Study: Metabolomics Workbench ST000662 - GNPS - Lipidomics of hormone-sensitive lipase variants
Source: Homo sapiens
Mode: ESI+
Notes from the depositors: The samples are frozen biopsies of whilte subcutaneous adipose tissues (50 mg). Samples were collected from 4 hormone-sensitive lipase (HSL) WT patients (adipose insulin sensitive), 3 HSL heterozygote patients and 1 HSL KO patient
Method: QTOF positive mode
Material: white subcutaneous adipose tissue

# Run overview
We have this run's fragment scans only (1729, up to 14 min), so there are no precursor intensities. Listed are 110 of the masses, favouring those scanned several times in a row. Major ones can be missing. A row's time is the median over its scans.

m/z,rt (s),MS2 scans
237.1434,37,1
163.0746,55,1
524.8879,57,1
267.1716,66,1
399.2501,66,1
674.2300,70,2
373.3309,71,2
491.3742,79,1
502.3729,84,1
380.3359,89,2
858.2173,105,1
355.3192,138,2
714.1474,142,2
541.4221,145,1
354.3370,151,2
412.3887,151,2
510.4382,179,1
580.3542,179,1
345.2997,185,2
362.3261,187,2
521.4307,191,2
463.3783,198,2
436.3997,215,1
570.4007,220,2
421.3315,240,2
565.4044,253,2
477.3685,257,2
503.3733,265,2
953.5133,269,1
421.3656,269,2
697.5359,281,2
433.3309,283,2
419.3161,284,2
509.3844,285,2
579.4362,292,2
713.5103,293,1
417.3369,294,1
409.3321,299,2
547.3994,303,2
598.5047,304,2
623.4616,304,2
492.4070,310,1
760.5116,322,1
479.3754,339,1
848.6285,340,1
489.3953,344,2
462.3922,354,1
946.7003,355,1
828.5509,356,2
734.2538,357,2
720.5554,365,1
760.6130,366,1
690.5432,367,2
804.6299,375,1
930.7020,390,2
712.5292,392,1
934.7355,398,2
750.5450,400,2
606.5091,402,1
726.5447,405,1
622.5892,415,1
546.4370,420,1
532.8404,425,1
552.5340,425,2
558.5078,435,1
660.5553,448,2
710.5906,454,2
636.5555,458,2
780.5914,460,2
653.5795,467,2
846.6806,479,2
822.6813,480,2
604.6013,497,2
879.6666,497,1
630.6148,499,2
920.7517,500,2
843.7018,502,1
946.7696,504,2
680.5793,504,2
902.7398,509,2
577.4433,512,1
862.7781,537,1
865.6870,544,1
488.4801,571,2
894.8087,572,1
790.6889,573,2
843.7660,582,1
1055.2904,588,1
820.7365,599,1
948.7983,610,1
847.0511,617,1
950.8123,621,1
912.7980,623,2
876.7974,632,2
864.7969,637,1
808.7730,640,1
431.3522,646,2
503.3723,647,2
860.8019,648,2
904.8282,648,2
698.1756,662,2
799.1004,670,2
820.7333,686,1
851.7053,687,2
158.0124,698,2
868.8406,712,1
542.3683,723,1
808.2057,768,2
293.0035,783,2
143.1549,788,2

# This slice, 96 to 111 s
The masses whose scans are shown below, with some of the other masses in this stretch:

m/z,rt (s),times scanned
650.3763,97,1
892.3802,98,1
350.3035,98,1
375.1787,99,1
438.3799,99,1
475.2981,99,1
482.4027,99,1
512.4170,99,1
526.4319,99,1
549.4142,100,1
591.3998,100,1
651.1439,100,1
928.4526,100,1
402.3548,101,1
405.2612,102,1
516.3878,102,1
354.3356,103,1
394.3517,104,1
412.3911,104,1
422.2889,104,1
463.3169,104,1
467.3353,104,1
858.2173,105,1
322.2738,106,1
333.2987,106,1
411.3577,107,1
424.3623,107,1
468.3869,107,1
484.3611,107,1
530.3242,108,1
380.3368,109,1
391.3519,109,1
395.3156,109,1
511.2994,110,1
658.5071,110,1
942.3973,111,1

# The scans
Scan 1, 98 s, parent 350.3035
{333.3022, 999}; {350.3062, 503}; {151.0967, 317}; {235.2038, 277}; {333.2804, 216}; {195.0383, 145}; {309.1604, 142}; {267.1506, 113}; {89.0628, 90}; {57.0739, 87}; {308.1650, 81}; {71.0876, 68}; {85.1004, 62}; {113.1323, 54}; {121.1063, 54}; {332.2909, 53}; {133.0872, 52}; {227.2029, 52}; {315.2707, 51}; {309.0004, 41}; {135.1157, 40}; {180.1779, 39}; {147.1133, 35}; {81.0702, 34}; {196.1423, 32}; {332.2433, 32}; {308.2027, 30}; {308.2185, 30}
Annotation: By mass alone: 113.1323 C8H17+, 85.1004 C6H13+. No formula scored well. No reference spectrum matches.

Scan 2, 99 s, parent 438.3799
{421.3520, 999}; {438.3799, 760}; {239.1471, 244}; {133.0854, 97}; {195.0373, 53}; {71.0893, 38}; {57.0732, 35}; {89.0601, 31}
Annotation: Ion formula probably C23H52NO6+. This spectrum alone may not be enough to confirm it.
Annotated peaks:
  421.3520 C23H49O6+ loss of NH3
  438.3799 C23H52NO6+ (precursor)
Structure candidates for C23H48O6 [M+NH4]+, most likely first:
  2-[2-[2-[2-(2-tridecoxyethoxy)ethoxy]ethoxy]ethoxy]ethanol, CCCCCCCCCCCCCOCCOCCOCCOCCOCCO (0.15)
  something else (0.85)

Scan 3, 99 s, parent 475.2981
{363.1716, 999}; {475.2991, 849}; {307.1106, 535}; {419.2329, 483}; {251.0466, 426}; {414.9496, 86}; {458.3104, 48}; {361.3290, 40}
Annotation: [M+H]+ of C28H43O4P; best candidate, uncertain: bis(2,4-ditert-butylphenyl) hydrogen phosphate, CC(C)(C)c1ccc(OP(=O)(O)Oc2ccc(C(C)(C)C)cc2C(C)(C)C)c(C(C)(C)C)c1. Likely class: Organic phosphoric acids and derivatives.
Annotated peaks:
  251.0466 C12H12O4P+
  307.1106 C16H20O4P+
  363.1716 C20H28O4P+
  419.2329 C24H36O4P+ loss of C4H8
  475.2991 C28H44O4P+ (precursor)
Structure candidates for C28H43O4P [M+H]+, most likely first:
  bis(2,4-ditert-butylphenyl) hydrogen phosphate, CC(C)(C)c1ccc(OP(=O)(O)Oc2ccc(C(C)(C)C)cc2C(C)(C)C)c(C(C)(C)C)c1 (0.59)
  something else (0.41)

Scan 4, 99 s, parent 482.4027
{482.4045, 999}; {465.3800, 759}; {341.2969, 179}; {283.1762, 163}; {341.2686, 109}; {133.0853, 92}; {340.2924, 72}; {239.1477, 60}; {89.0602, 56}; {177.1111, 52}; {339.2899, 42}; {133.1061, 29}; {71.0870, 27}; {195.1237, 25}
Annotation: Ion C25H56NO7+, likely [M+NH4]+ of C25H52O7; structure open. Likely class: Organooxygen compounds.
Annotated peaks:
  239.1477 C10H23O6+
  283.1762 C12H27O7+
  465.3800 C25H53O7+ loss of NH3
  482.4045 C25H56NO7+ (precursor)
Structure candidates for C25H52O7 [M+NH4]+, most likely first:
  CCCCCCCCCCCCCOCCOCCOCCOCCOCCOCCO (0.22)
  CCCCCCCCCCCC(C)OCCOCCOCCOCCOCCOCCO (in silico) (0.10)
  something else (0.68)

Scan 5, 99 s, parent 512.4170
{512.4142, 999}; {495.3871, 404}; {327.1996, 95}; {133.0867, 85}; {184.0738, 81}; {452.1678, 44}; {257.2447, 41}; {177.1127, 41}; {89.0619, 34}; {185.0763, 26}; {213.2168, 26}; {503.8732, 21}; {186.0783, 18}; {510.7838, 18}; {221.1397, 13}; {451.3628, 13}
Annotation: Tentatively Dodecylheptaglycol, CCCCCCCCCCCCOCCOCCOCCOCCOCCOCCOCCO or a related isomer (C26H54O8, [M+NH4]+). Likely class: Organooxygen compounds.
Annotated peaks:
  133.0867 C6H13O3+
  177.1127 C8H17O4+
  327.1996 C14H31O8+
  495.3871 C26H55O8+ loss of NH3
  512.4142 C26H58NO8+ (precursor)

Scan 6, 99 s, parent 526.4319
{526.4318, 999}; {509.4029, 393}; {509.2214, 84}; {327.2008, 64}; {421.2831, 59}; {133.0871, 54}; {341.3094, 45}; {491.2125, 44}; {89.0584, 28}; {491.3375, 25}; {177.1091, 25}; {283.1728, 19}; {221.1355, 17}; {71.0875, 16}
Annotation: Ion formula probably C27H60NO8+. This scan alone may not settle the call.
Annotated peaks:
  327.2008 C14H31O8+
  509.4029 C27H57O8+ loss of NH3
  526.4318 C27H60NO8+ (precursor)
Structure candidates for C27H56O8 [M+NH4]+, most likely first:
  CCCCCCCCCCCCCOCCOCCOCCOCCOCCOCCOCCO (0.23)
  CC(C)CCCCCCCCCCOCCOCCOCCOCCOCCOCCOCCO (0.09)
  something else (0.68)

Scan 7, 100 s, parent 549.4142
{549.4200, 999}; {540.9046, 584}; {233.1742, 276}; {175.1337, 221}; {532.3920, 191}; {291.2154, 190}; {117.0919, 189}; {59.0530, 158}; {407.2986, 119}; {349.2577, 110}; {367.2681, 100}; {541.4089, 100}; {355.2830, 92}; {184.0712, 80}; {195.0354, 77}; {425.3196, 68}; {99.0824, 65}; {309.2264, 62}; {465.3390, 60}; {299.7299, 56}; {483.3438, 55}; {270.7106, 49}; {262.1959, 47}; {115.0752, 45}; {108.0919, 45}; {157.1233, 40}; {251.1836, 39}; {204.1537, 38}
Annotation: Losses from the precursor: NH3 to 532.3920. By mass alone: 157.1233 C9H17O2+, 117.0919 C6H13O2+. No formula scored well. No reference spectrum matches.

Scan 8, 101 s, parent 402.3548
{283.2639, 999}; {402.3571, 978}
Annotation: Ion formula probably C23H48NO4+.
Annotated peaks:
  283.2639 C18H35O2+
  402.3571 C23H48NO4+ (precursor)

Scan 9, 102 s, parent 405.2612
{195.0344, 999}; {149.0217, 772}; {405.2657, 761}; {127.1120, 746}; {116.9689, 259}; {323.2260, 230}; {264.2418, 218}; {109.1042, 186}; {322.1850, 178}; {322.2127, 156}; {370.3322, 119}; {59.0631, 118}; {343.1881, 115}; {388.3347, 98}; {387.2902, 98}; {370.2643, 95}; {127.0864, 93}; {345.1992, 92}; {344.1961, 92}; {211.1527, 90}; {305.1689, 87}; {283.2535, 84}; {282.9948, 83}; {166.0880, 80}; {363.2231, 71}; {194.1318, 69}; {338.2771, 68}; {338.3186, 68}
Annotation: Ion formula probably C24H37O5+. This ion alone may not settle the call.

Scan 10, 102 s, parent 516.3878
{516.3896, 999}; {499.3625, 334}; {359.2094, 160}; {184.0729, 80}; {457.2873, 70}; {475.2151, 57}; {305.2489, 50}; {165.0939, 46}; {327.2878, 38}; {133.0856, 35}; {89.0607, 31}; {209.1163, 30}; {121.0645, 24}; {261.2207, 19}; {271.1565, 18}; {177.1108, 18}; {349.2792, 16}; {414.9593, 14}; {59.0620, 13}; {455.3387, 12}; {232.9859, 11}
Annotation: Ion C28H54NO7+, likely [M+NH4]+ of C28H50O7; structure open. Likely class: Benzene and substituted derivatives.
Annotated peaks:
  121.0645 C8H9O+
  209.1163 C12H17O3+
  261.2207 C18H29O+
  327.2878 C20H39O3+
  359.2094 C18H31O7+
  499.3625 C28H51O7+ loss of NH3
  516.3896 C28H54NO7+ (precursor)
Structure candidates for C28H50O7 [M+NH4]+, most likely first:
  CCCCCCCCCCc1ccc(OCCOCCOCCOCCOCCOCCO)cc1 (0.08)
  CCCCCCCC(C)(C)c1ccc(OCCOCCOCCOCCOCCOCCO)cc1 (in silico) (0.03)
  something else (0.89)

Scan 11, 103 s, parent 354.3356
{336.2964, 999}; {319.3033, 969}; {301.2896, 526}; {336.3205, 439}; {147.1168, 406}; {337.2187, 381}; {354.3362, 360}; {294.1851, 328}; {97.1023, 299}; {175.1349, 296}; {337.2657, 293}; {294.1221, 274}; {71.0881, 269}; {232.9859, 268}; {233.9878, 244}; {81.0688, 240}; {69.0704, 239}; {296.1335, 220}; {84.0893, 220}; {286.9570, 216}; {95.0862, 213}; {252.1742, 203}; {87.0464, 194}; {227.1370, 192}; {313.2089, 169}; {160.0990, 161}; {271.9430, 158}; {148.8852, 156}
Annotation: Ion formula probably C22H44NO2+.

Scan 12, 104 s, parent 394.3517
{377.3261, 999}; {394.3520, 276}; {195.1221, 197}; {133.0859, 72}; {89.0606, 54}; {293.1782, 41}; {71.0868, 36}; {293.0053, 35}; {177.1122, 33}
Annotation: Ion C21H48NO5+, likely [M+NH4]+ of C21H44O5; structure open. Likely class: Organooxygen compounds.
Annotated peaks:
  195.1221 C8H19O5+
  377.3261 C21H45O5+ loss of NH3
  394.3520 C21H48NO5+ (precursor)
Structure candidates for C21H44O5 [M+NH4]+, most likely first:
  2-[2-[2-(2-tridecoxyethoxy)ethoxy]ethoxy]ethanol, CCCCCCCCCCCCCOCCOCCOCCOCCO (0.26)
  2-[2-[2-[2-(11-methyldodecoxy)ethoxy]ethoxy]ethoxy]ethanol, CC(C)CCCCCCCCCCOCCOCCOCCOCCO (0.03)
  something else (0.71)

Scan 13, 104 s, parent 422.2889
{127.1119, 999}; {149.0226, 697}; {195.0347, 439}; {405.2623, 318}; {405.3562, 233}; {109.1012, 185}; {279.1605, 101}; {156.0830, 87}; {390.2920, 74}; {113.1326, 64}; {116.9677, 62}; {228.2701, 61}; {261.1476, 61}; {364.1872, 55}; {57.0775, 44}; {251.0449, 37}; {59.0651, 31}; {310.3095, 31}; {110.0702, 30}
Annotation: Ion C24H40NO5+, likely [M+NH4]+ of C24H36O5; structure open.
Annotated peaks:
  109.1012 C8H13+
  113.1326 C8H17+
  127.1119 C8H15O+
  149.0226 C8H5O3+
  228.2701 C15H34N+
  261.1476 C16H21O3+
  279.1605 C16H23O4+
  405.2623 C24H37O5+ loss of NH3

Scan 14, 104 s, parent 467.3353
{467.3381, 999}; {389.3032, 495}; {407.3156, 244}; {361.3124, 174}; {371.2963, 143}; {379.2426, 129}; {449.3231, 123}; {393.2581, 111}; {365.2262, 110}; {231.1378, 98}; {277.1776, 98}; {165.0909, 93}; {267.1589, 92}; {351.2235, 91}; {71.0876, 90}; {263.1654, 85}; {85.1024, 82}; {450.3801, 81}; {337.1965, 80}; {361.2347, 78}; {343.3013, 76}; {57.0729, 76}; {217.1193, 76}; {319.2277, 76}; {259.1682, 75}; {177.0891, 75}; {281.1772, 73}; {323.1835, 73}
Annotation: Composition C27H47O6+; not identified further.

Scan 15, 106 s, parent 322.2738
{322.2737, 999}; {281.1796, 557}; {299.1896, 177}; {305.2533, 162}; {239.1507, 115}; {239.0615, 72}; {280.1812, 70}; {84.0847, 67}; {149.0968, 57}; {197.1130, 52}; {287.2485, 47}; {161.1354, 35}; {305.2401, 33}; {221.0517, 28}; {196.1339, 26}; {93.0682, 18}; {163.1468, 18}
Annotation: Composition C20H36NO2+; not identified further.

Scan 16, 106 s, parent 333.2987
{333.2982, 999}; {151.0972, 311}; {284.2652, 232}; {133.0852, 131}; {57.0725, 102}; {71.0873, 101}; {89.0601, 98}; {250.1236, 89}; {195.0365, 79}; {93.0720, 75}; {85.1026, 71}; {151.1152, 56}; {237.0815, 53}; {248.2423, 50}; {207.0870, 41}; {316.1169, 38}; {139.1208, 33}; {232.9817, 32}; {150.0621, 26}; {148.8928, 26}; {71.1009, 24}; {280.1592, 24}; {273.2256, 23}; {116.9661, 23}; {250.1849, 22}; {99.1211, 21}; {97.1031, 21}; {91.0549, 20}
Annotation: Tentatively 2-[2-(2-tridecoxyethoxy)ethoxy]ethanol, CCCCCCCCCCCCCOCCOCCOCCO or a related isomer (C19H40O4, [M+H]+).

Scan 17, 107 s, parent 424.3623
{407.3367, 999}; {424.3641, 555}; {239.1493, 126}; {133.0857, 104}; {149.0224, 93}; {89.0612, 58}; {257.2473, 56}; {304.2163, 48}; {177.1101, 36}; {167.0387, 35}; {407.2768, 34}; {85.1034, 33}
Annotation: Ion formula probably C22H50NO6+. This spectrum alone may not be enough to confirm it.
Annotated peaks:
  239.1493 C10H23O6+
  407.3367 C22H47O6+ loss of NH3
  424.3641 C22H50NO6+ (precursor)
Structure candidates for C22H46O6 [M+NH4]+, most likely first:
  Laureth-5, CCCCCCCCCCCCOCCOCCOCCOCCOCCO (0.33)
  something else (0.67)

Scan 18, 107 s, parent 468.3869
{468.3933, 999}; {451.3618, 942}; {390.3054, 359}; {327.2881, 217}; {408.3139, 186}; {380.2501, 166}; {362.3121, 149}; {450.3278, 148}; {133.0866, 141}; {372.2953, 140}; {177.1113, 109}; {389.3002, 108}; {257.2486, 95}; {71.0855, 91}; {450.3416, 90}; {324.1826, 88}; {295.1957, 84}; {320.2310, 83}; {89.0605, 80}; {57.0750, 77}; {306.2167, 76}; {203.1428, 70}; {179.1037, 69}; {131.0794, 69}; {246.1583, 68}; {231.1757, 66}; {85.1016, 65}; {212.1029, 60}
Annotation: Composition C24H54NO7+; not identified further. This scan alone may not settle the call.

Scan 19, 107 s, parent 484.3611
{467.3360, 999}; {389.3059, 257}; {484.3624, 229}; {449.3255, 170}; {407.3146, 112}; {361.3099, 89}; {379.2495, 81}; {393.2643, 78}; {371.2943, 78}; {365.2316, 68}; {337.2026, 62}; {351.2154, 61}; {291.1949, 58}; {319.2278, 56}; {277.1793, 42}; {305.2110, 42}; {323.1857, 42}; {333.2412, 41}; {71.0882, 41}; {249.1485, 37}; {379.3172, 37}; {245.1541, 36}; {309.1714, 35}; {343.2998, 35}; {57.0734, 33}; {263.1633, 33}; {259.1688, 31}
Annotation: Ion formula probably C27H50NO6+.
Annotated peaks:
  361.3099 C24H41O2+
  371.2943 C25H39O2+
  389.3059 C25H41O3+
  407.3146 C25H43O4+ loss of C2H7NO2
  449.3255 C27H45O5+ loss of H2O + NH3
  467.3360 C27H47O6+ loss of NH3
  484.3624 C27H50NO6+ (precursor)

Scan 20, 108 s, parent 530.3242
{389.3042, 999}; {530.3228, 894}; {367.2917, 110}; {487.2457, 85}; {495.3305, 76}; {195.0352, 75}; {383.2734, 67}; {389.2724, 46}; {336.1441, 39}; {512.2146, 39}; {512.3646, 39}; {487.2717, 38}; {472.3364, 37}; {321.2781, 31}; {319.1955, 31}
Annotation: Level 3: LPE 22:4 | C27H48NO7P | [M+H]+.
Annotated peaks:
  383.2734 C22H40O3P+
  389.3042 C25H41O3+
  530.3228 C27H49NO7P+ (precursor)

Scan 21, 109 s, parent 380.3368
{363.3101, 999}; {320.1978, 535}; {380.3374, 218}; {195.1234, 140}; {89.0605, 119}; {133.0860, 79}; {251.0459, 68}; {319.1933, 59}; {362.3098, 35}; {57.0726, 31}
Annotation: [M+NH4]+ of C20H42O5; probably 3,6,9,12-Tetraoxatetracosan-1-ol, CCCCCCCCCCCCOCCOCCOCCOCCO or a near isomer. Likely class: Organooxygen compounds.
Annotated peaks:
  195.1234 C8H19O5+
  363.3101 C20H43O5+ loss of NH3
  380.3374 C20H46NO5+ (precursor)

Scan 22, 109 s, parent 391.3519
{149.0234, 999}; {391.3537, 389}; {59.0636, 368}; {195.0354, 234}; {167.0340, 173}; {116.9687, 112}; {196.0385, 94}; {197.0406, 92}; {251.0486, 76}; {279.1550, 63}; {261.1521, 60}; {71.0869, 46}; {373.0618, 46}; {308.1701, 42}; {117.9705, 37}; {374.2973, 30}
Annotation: Ion formula probably C21H47N2O4+. This ion alone may not settle the call.

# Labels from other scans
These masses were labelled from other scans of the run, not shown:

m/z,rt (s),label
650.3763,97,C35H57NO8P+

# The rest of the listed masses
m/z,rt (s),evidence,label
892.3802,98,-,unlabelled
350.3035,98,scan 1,unlabelled
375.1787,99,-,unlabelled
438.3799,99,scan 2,"tentatively C23H52NO6+, in a PEG-type series, so probably a contaminant"
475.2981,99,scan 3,"tentatively bis(2,4-ditert-butylphenyl) hydrogen phosphate, C28H43O4P [M+H]+, usually a lab contaminant"
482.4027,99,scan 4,"probably C25H52O7 [M+NH4]+, in a PEG-type series, so probably a contaminant"
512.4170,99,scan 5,"tentatively Dodecylheptaglycol or an isomer, C26H54O8 [M+NH4]+, usually a lab contaminant"
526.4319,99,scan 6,"tentatively C27H60NO8+, in a PEG-type series, so probably a contaminant"
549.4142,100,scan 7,unlabelled
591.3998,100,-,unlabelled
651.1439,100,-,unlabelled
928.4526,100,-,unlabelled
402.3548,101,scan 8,tentatively C23H48NO4+
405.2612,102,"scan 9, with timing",probably [M+H]+ of the molecule that gives 422.2889 (C24H36O5)
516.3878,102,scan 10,probably C28H50O7 [M+NH4]+
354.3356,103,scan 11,tentatively C22H44NO2+
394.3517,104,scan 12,"probably C21H44O5 [M+NH4]+, in a PEG-type series, so probably a contaminant"
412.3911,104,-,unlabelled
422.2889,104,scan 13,probably C24H36O5 [M+NH4]+
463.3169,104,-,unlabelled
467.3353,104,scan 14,probably C27H47O6+
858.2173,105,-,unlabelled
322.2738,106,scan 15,probably C20H36NO2+
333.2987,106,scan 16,"tentatively 2-[2-(2-tridecoxyethoxy)ethoxy]ethanol or an isomer, C19H40O4 [M+H]+, usually a lab contaminant"
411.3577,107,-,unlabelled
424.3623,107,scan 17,tentatively C22H50NO6+
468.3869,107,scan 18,probably C24H54NO7+
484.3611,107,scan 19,tentatively C27H50NO6+
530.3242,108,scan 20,"LPE 22:4, C27H48NO7P [M+H]+"
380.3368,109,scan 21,"likely 3,6,9,12-Tetraoxatetracosan-1-ol or an isomer, C20H42O5 [M+NH4]+, usually a lab contaminant"
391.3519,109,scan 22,tentatively C21H47N2O4+
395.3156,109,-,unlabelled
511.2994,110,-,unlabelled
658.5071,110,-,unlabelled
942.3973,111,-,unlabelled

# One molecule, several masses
- At 104 s, 2 masses probably come from one molecule, C24H36O5: 422.2889 [M+NH4]+ and 405.2612 [M+H]+.